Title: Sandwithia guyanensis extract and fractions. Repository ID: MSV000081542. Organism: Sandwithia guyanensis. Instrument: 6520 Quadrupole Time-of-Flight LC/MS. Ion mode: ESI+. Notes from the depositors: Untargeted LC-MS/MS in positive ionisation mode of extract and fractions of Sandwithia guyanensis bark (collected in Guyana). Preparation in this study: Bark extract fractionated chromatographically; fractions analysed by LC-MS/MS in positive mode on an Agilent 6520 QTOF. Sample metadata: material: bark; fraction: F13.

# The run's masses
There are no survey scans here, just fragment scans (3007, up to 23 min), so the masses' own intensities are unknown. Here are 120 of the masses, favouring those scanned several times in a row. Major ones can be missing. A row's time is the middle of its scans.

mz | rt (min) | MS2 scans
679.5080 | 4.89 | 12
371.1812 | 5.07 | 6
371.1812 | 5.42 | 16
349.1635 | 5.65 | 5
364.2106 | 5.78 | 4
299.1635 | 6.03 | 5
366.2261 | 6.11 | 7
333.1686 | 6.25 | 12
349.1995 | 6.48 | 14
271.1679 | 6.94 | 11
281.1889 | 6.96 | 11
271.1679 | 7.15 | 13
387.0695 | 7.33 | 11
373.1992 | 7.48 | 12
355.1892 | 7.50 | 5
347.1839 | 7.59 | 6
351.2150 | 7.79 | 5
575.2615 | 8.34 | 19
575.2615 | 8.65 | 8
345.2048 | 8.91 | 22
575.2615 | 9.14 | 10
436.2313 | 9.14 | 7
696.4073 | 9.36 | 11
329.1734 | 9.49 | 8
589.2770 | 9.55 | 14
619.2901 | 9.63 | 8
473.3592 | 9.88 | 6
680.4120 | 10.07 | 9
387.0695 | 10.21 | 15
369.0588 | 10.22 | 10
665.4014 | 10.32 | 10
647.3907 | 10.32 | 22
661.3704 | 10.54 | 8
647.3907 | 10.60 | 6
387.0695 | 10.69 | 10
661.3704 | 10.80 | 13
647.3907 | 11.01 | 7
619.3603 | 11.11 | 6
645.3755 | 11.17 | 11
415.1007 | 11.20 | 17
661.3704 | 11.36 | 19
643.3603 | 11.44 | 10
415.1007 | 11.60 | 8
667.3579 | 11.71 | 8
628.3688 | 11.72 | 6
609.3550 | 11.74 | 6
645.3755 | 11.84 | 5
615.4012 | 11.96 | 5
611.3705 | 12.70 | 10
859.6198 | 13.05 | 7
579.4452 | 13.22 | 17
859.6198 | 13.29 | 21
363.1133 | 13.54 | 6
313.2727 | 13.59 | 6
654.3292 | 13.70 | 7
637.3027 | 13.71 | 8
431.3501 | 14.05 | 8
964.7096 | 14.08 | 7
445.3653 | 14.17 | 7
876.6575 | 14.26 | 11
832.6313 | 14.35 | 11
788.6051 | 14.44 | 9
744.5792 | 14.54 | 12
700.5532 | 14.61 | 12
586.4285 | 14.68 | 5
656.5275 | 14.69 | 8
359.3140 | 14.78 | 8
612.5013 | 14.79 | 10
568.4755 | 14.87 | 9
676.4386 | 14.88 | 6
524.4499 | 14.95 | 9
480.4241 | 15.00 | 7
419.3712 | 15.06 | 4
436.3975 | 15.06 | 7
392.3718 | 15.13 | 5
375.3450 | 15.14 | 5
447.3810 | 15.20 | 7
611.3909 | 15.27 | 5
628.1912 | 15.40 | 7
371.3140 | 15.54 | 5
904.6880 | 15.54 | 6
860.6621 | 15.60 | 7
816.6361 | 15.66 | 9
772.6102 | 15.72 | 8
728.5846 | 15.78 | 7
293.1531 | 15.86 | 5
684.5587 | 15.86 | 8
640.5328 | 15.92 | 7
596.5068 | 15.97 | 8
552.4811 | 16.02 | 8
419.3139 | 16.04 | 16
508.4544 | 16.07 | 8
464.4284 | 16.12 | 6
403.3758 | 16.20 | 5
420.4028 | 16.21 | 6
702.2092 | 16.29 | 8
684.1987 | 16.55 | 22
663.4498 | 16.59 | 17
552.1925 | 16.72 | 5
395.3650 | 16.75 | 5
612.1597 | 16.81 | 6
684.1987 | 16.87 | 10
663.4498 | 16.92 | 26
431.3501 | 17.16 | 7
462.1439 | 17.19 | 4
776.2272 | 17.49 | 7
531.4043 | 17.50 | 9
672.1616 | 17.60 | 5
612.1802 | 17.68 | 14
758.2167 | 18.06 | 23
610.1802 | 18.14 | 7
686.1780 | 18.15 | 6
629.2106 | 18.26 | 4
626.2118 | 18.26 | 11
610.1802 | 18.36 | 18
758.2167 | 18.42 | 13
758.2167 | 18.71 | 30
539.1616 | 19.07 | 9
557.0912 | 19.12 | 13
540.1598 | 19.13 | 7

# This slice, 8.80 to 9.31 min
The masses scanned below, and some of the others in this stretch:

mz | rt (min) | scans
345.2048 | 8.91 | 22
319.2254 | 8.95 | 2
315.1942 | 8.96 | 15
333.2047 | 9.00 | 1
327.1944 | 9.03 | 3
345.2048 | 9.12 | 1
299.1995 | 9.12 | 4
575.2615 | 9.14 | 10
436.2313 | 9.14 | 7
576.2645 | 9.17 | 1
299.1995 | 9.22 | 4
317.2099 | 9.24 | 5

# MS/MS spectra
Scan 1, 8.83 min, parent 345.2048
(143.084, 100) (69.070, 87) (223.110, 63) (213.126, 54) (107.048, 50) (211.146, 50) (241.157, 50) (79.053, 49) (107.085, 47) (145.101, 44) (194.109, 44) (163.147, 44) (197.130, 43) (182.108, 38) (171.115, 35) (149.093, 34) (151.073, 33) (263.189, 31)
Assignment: Best ion formula, uncertain: C21H29O4+.

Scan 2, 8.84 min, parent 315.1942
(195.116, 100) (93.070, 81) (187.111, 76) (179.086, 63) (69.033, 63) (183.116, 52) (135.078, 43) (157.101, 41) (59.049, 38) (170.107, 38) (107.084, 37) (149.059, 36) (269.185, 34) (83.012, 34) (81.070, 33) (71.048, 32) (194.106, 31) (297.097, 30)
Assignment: Composition C20H27O3+; not identified further.

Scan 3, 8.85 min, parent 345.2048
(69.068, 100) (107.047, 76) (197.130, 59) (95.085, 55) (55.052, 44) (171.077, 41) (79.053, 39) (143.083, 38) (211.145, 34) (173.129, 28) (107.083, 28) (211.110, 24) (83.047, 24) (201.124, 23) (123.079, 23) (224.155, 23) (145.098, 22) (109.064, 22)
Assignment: Best ion formula, uncertain: C21H29O4+. Much of the strong signal is not assigned to this ion.

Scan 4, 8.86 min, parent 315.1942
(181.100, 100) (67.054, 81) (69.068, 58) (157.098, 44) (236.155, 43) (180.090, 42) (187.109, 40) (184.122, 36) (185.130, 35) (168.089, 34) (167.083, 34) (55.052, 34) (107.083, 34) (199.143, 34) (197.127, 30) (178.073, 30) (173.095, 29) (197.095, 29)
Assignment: Best ion formula, uncertain: C20H27O3+. Much of the strong signal is not assigned to this ion.

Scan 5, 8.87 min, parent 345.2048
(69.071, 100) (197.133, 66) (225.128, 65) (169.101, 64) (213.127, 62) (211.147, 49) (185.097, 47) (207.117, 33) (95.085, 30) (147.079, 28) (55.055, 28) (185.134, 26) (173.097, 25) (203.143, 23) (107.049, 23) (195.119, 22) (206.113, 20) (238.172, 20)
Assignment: Composition C21H29O4+; not identified further. Estimated probability 0.96.
Fragment ions:
  55.055 C4H7+
  95.085 C7H11+
  107.049 C7H7O+
  169.101 C13H13+
  173.097 C12H13O+
  185.097 C13H13O+
  185.134 C14H17+
  197.133 C15H17+
  203.143 C14H19O+
  213.127 C15H17O+
  225.128 C16H17O+
  238.172 C18H22+•
Possible structures for C21H28O4 [M+H]+ (probability):
  Neotussilagolactone, C=C1C(OC(=O)C=C(C)CC)C=C(C(C)C)C2C(=CC)C(=O)OCC12 0.10
  CCC(C)=CC(=O)OC1CC=C2Cc3occ(C)c3C(O)C2(C)C1C 0.05
  none of these 0.85

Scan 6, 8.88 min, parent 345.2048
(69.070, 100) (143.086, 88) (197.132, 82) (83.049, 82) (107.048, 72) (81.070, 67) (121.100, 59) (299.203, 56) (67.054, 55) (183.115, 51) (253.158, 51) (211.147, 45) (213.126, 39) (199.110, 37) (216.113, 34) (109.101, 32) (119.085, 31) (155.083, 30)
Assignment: Composition C21H29O4+; not identified further.

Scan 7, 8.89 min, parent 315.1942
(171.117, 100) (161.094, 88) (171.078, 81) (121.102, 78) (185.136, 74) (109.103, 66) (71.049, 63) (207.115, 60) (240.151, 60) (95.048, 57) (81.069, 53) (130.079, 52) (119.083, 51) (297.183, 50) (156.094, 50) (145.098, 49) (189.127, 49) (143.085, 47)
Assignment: Composition C20H27O3+; not identified further.

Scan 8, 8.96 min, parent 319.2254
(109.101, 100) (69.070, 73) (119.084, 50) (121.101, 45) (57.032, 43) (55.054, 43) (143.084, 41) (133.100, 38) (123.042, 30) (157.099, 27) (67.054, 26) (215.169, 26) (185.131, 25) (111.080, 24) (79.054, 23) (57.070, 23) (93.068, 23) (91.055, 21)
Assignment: Composition C20H31O3+; not identified further.

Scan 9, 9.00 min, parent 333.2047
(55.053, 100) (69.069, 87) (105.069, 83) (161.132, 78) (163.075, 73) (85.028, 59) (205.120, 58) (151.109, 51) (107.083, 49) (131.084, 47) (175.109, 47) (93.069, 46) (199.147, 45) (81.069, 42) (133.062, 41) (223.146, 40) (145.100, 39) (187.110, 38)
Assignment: Ion C20H29O4+, likely [M+H]+ of C20H28O4; structure open.

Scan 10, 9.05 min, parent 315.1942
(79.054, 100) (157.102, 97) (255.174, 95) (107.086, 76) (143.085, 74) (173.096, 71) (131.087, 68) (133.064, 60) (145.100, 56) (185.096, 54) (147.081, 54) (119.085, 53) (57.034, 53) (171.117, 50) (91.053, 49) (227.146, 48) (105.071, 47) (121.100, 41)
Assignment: Composition C20H27O3+; not identified further. Estimated probability 1.00.
Fragment ions:
  57.034 C3H5O+
  79.054 C6H7+
  107.086 C8H11+
  119.085 C9H11+
  121.100 C9H13+
  131.087 C10H11+
  133.064 C9H9O+
  143.085 C11H11+
  145.100 C11H13+
  147.081 C10H11O+
  157.102 C12H13+
  171.117 C13H15+
  173.096 C12H13O+
  185.096 C13H13O+
  255.174 C18H23O+ loss of C2H4O2

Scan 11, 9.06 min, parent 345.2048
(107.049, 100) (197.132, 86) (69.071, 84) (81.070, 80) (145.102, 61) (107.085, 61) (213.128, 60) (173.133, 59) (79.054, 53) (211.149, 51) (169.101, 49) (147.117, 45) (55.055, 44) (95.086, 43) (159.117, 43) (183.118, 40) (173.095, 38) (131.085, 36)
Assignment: Ion C21H29O4+, likely [M+H]+ of C21H28O4; structure open. Estimated probability 0.80.
Fragment ions:
  55.055 C4H7+
  69.071 C5H9+
  79.054 C6H7+
  81.070 C6H9+
  95.086 C7H11+
  107.049 C7H7O+
  107.085 C8H11+
  131.085 C10H11+
  145.102 C11H13+
  147.117 C11H15+
  159.117 C12H15+
  169.101 C13H13+
  173.095 C12H13O+
  173.133 C13H17+
  183.118 C14H15+
  197.132 C15H17+
  211.149 C16H19+
  213.128 C15H17O+

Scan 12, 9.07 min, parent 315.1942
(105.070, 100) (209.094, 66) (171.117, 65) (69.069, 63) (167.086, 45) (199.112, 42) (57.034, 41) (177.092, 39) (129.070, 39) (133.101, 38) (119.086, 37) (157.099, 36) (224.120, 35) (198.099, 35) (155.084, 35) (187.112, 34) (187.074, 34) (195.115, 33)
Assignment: Composition C20H27O3+; not identified further. Estimated probability 0.99.
Fragment ions:
  57.034 C3H5O+
  105.070 C8H9+
  119.086 C9H11+
  129.070 C10H9+
  133.101 C10H13+
  167.086 C13H11+
  171.117 C13H15+
  187.112 C13H15O+
  199.112 C14H15O+
  224.120 C16H16O+•

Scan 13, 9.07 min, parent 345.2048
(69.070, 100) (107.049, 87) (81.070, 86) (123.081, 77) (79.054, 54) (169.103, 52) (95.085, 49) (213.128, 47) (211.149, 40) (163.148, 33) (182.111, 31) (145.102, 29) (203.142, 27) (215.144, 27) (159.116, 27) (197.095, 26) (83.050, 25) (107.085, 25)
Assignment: Ion C21H29O4+, likely [M+H]+ of C21H28O4; structure open. Estimated probability 0.79.
Fragment ions:
  69.070 C5H9+
  79.054 C6H7+
  81.070 C6H9+
  95.085 C7H11+
  107.049 C7H7O+
  107.085 C8H11+
  123.081 C8H11O+
  145.102 C11H13+
  163.148 C12H19+
  197.095 C14H13O+
  203.142 C14H19O+
  211.149 C16H19+
  213.128 C15H17O+

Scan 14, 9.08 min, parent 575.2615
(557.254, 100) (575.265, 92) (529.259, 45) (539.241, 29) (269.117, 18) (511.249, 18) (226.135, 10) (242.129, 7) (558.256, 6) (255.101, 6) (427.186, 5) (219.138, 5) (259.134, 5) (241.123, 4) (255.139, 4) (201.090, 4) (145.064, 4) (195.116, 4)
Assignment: Ion C34H39O8+, likely [M+H]+ of C34H38O8; structure open. Estimated probability 0.84.
Fragment ions:
  219.138 C14H19O2+
  226.135 C16H18O+•
  241.123 C16H17O2+
  255.101 C16H15O3+
  269.117 C17H17O3+
  511.249 C33H35O5+ loss of CH2O2 + H2O
  529.259 C33H37O6+ loss of CH2O2
  539.241 C34H35O6+ loss of 2 H2O
  557.254 C34H37O7+ loss of H2O
  575.265 C34H39O8+ precursor

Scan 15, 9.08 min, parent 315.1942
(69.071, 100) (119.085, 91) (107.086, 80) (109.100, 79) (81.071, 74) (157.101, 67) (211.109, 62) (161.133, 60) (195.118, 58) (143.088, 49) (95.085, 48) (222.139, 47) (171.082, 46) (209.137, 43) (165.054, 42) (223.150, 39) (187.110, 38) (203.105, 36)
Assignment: Composition C20H27O3+; not identified further.

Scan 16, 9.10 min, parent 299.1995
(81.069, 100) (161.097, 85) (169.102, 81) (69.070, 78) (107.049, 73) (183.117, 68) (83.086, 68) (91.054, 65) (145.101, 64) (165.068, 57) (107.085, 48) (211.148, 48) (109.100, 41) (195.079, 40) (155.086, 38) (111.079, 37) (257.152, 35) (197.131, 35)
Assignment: Composition C20H27O2+; not identified further. Estimated probability 0.97.
Fragment ions:
  69.070 C5H9+
  81.069 C6H9+
  83.086 C6H11+
  91.054 C7H7+
  107.049 C7H7O+
  107.085 C8H11+
  109.100 C8H13+
  145.101 C11H13+
  155.086 C12H11+
  161.097 C11H13O+
  169.102 C13H13+
  183.117 C14H15+
  211.148 C16H19+ loss of C4H8O2

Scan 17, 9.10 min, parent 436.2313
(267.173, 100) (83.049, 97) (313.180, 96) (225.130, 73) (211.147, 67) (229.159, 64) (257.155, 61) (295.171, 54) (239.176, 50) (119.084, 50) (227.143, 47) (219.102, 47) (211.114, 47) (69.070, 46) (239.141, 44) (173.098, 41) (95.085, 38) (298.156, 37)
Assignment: Best ion formula, uncertain: C23H34NO7+. Estimated probability 0.83.
Fragment ions:
  69.070 C5H9+
  83.049 C5H7O+
  95.085 C7H11+
  219.102 C13H15O3+
  227.143 C16H19O+
  229.159 C16H21O+
  257.155 C17H21O2+
  267.173 C19H23O+
  298.156 C19H22O3+•
  313.180 C20H25O3+

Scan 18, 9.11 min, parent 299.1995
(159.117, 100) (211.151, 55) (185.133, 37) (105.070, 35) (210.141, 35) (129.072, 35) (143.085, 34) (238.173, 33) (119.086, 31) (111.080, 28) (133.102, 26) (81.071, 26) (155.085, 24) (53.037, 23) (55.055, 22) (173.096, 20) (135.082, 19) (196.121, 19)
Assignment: Composition C20H27O2+; not identified further. Estimated probability 0.98.
Fragment ions:
  55.055 C4H7+
  81.071 C6H9+
  105.070 C8H9+
  111.080 C7H11O+
  119.086 C9H11+
  133.102 C10H13+
  143.085 C11H11+
  155.085 C12H11+
  159.117 C12H15+
  173.096 C12H13O+
  185.133 C14H17+
  210.141 C16H18+•

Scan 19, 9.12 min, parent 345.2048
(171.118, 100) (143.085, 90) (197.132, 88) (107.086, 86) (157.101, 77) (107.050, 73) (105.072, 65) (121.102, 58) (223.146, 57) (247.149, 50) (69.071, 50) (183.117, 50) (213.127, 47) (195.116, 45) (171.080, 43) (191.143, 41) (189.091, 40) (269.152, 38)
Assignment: Composition C21H29O4+; not identified further. Estimated probability 0.99.
Fragment ions:
  107.050 C7H7O+
  107.086 C8H11+
  121.102 C9H13+
  143.085 C11H11+
  157.101 C12H13+
  171.080 C12H11O+
  171.118 C13H15+
  183.117 C14H15+
  189.091 C12H13O2+
  191.143 C13H19O+
  197.132 C15H17+
  213.127 C15H17O+
  247.149 C19H19+

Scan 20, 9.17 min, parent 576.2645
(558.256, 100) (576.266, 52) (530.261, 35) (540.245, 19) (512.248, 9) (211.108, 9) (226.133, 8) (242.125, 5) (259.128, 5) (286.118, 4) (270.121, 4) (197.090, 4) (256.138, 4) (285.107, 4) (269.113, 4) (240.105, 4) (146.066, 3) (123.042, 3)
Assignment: Best ion formula, uncertain: C34H39O8+. The selected precursor is its M+1 isotope peak.

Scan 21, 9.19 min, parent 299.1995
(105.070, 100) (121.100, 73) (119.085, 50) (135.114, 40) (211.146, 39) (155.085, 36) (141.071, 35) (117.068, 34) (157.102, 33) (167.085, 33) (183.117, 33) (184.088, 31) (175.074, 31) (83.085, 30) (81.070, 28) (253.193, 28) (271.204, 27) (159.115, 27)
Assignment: Composition C20H27O2+; not identified further. Estimated probability 1.00.
Fragment ions:
  81.070 C6H9+
  83.085 C6H11+
  105.070 C8H9+
  119.085 C9H11+
  155.085 C12H11+
  157.102 C12H13+
  167.085 C13H11+
  183.117 C14H15+
  184.088 C13H12O+•

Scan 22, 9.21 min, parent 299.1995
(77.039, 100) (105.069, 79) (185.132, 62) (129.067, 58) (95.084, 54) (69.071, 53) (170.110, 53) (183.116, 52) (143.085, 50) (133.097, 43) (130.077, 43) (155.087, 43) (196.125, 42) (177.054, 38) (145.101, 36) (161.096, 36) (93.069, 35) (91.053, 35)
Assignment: Composition C20H27O2+; not identified further. Estimated probability 1.00.
Fragment ions:
  69.071 C5H9+
  77.039 C6H5+
  93.069 C7H9+
  105.069 C8H9+
  130.077 C10H10+•
  143.085 C11H11+
  145.101 C11H13+
  161.096 C11H13O+
  170.110 C13H14+•
  183.116 C14H15+
  185.132 C14H17+
  196.125 C15H16+•
Possible structures for C20H26O2 [M+H]+ (probability):
  Norethindrone, C#CC1(O)CCC2C3CCC4=CC(=O)CCC4C3CCC21C 0.29
  none of these 0.71

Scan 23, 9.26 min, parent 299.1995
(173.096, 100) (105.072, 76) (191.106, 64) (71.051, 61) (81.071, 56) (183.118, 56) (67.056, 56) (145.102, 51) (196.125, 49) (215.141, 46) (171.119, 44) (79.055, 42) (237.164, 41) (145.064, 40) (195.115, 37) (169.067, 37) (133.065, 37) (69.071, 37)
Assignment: Composition C20H27O2+; not identified further. Estimated probability 0.96.
Fragment ions:
  69.071 C5H9+
  79.055 C6H7+
  81.071 C6H9+
  133.065 C9H9O+
  145.064 C10H9O+
  145.102 C11H13+
  173.096 C12H13O+
  183.118 C14H15+
  191.106 C12H15O2+
  196.125 C15H16+•
  237.164 C18H21+ loss of C2H6O2
Possible structures for C20H26O2 [M+H]+ (probability):
  Norethindrone, C#CC1(O)CCC2C3CCC4=CC(=O)CCC4C3CCC21C 0.06
  Norethynodrel, C#CC1(O)CCC2C3CCC4=C(CCC(=O)C4)C3CCC21C 0.05
  none of these 0.89

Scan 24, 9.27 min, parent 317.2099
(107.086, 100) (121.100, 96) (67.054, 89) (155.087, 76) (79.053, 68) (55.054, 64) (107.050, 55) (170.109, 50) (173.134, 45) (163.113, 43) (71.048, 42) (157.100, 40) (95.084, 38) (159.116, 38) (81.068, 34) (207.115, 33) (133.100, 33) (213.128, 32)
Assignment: Composition C20H29O3+; not identified further. Estimated probability 1.00.
Fragment ions:
  55.054 C4H7+
  67.054 C5H7+
  71.048 C4H7O+
  79.053 C6H7+
  107.050 C7H7O+
  107.086 C8H11+
  157.100 C12H13+
  159.116 C12H15+
  170.109 C13H14+•
  213.128 C15H17O+

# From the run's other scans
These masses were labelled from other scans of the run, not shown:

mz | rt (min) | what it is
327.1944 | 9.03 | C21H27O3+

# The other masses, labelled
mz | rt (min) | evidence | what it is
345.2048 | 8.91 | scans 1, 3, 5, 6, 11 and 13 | probably C21H28O4 [M+H]+
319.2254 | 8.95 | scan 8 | probably C20H31O3+
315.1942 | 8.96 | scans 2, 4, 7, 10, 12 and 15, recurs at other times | probably C20H27O3+ (perhaps background, or a peak's tail)
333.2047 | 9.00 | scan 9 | probably C20H28O4 [M+H]+
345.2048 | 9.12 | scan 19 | C21H29O4+
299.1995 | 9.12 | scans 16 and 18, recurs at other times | C20H27O2+ (perhaps background, or a peak's tail)
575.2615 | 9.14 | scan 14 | probably C34H38O8 [M+H]+
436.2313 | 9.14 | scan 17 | tentatively C23H34NO7+
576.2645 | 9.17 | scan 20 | perhaps an isotope peak of C34H39O8+
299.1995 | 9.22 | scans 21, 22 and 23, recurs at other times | C20H27O2+ (perhaps background, or a peak's tail)
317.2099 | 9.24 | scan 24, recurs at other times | C20H29O3+ (perhaps background, or a peak's tail)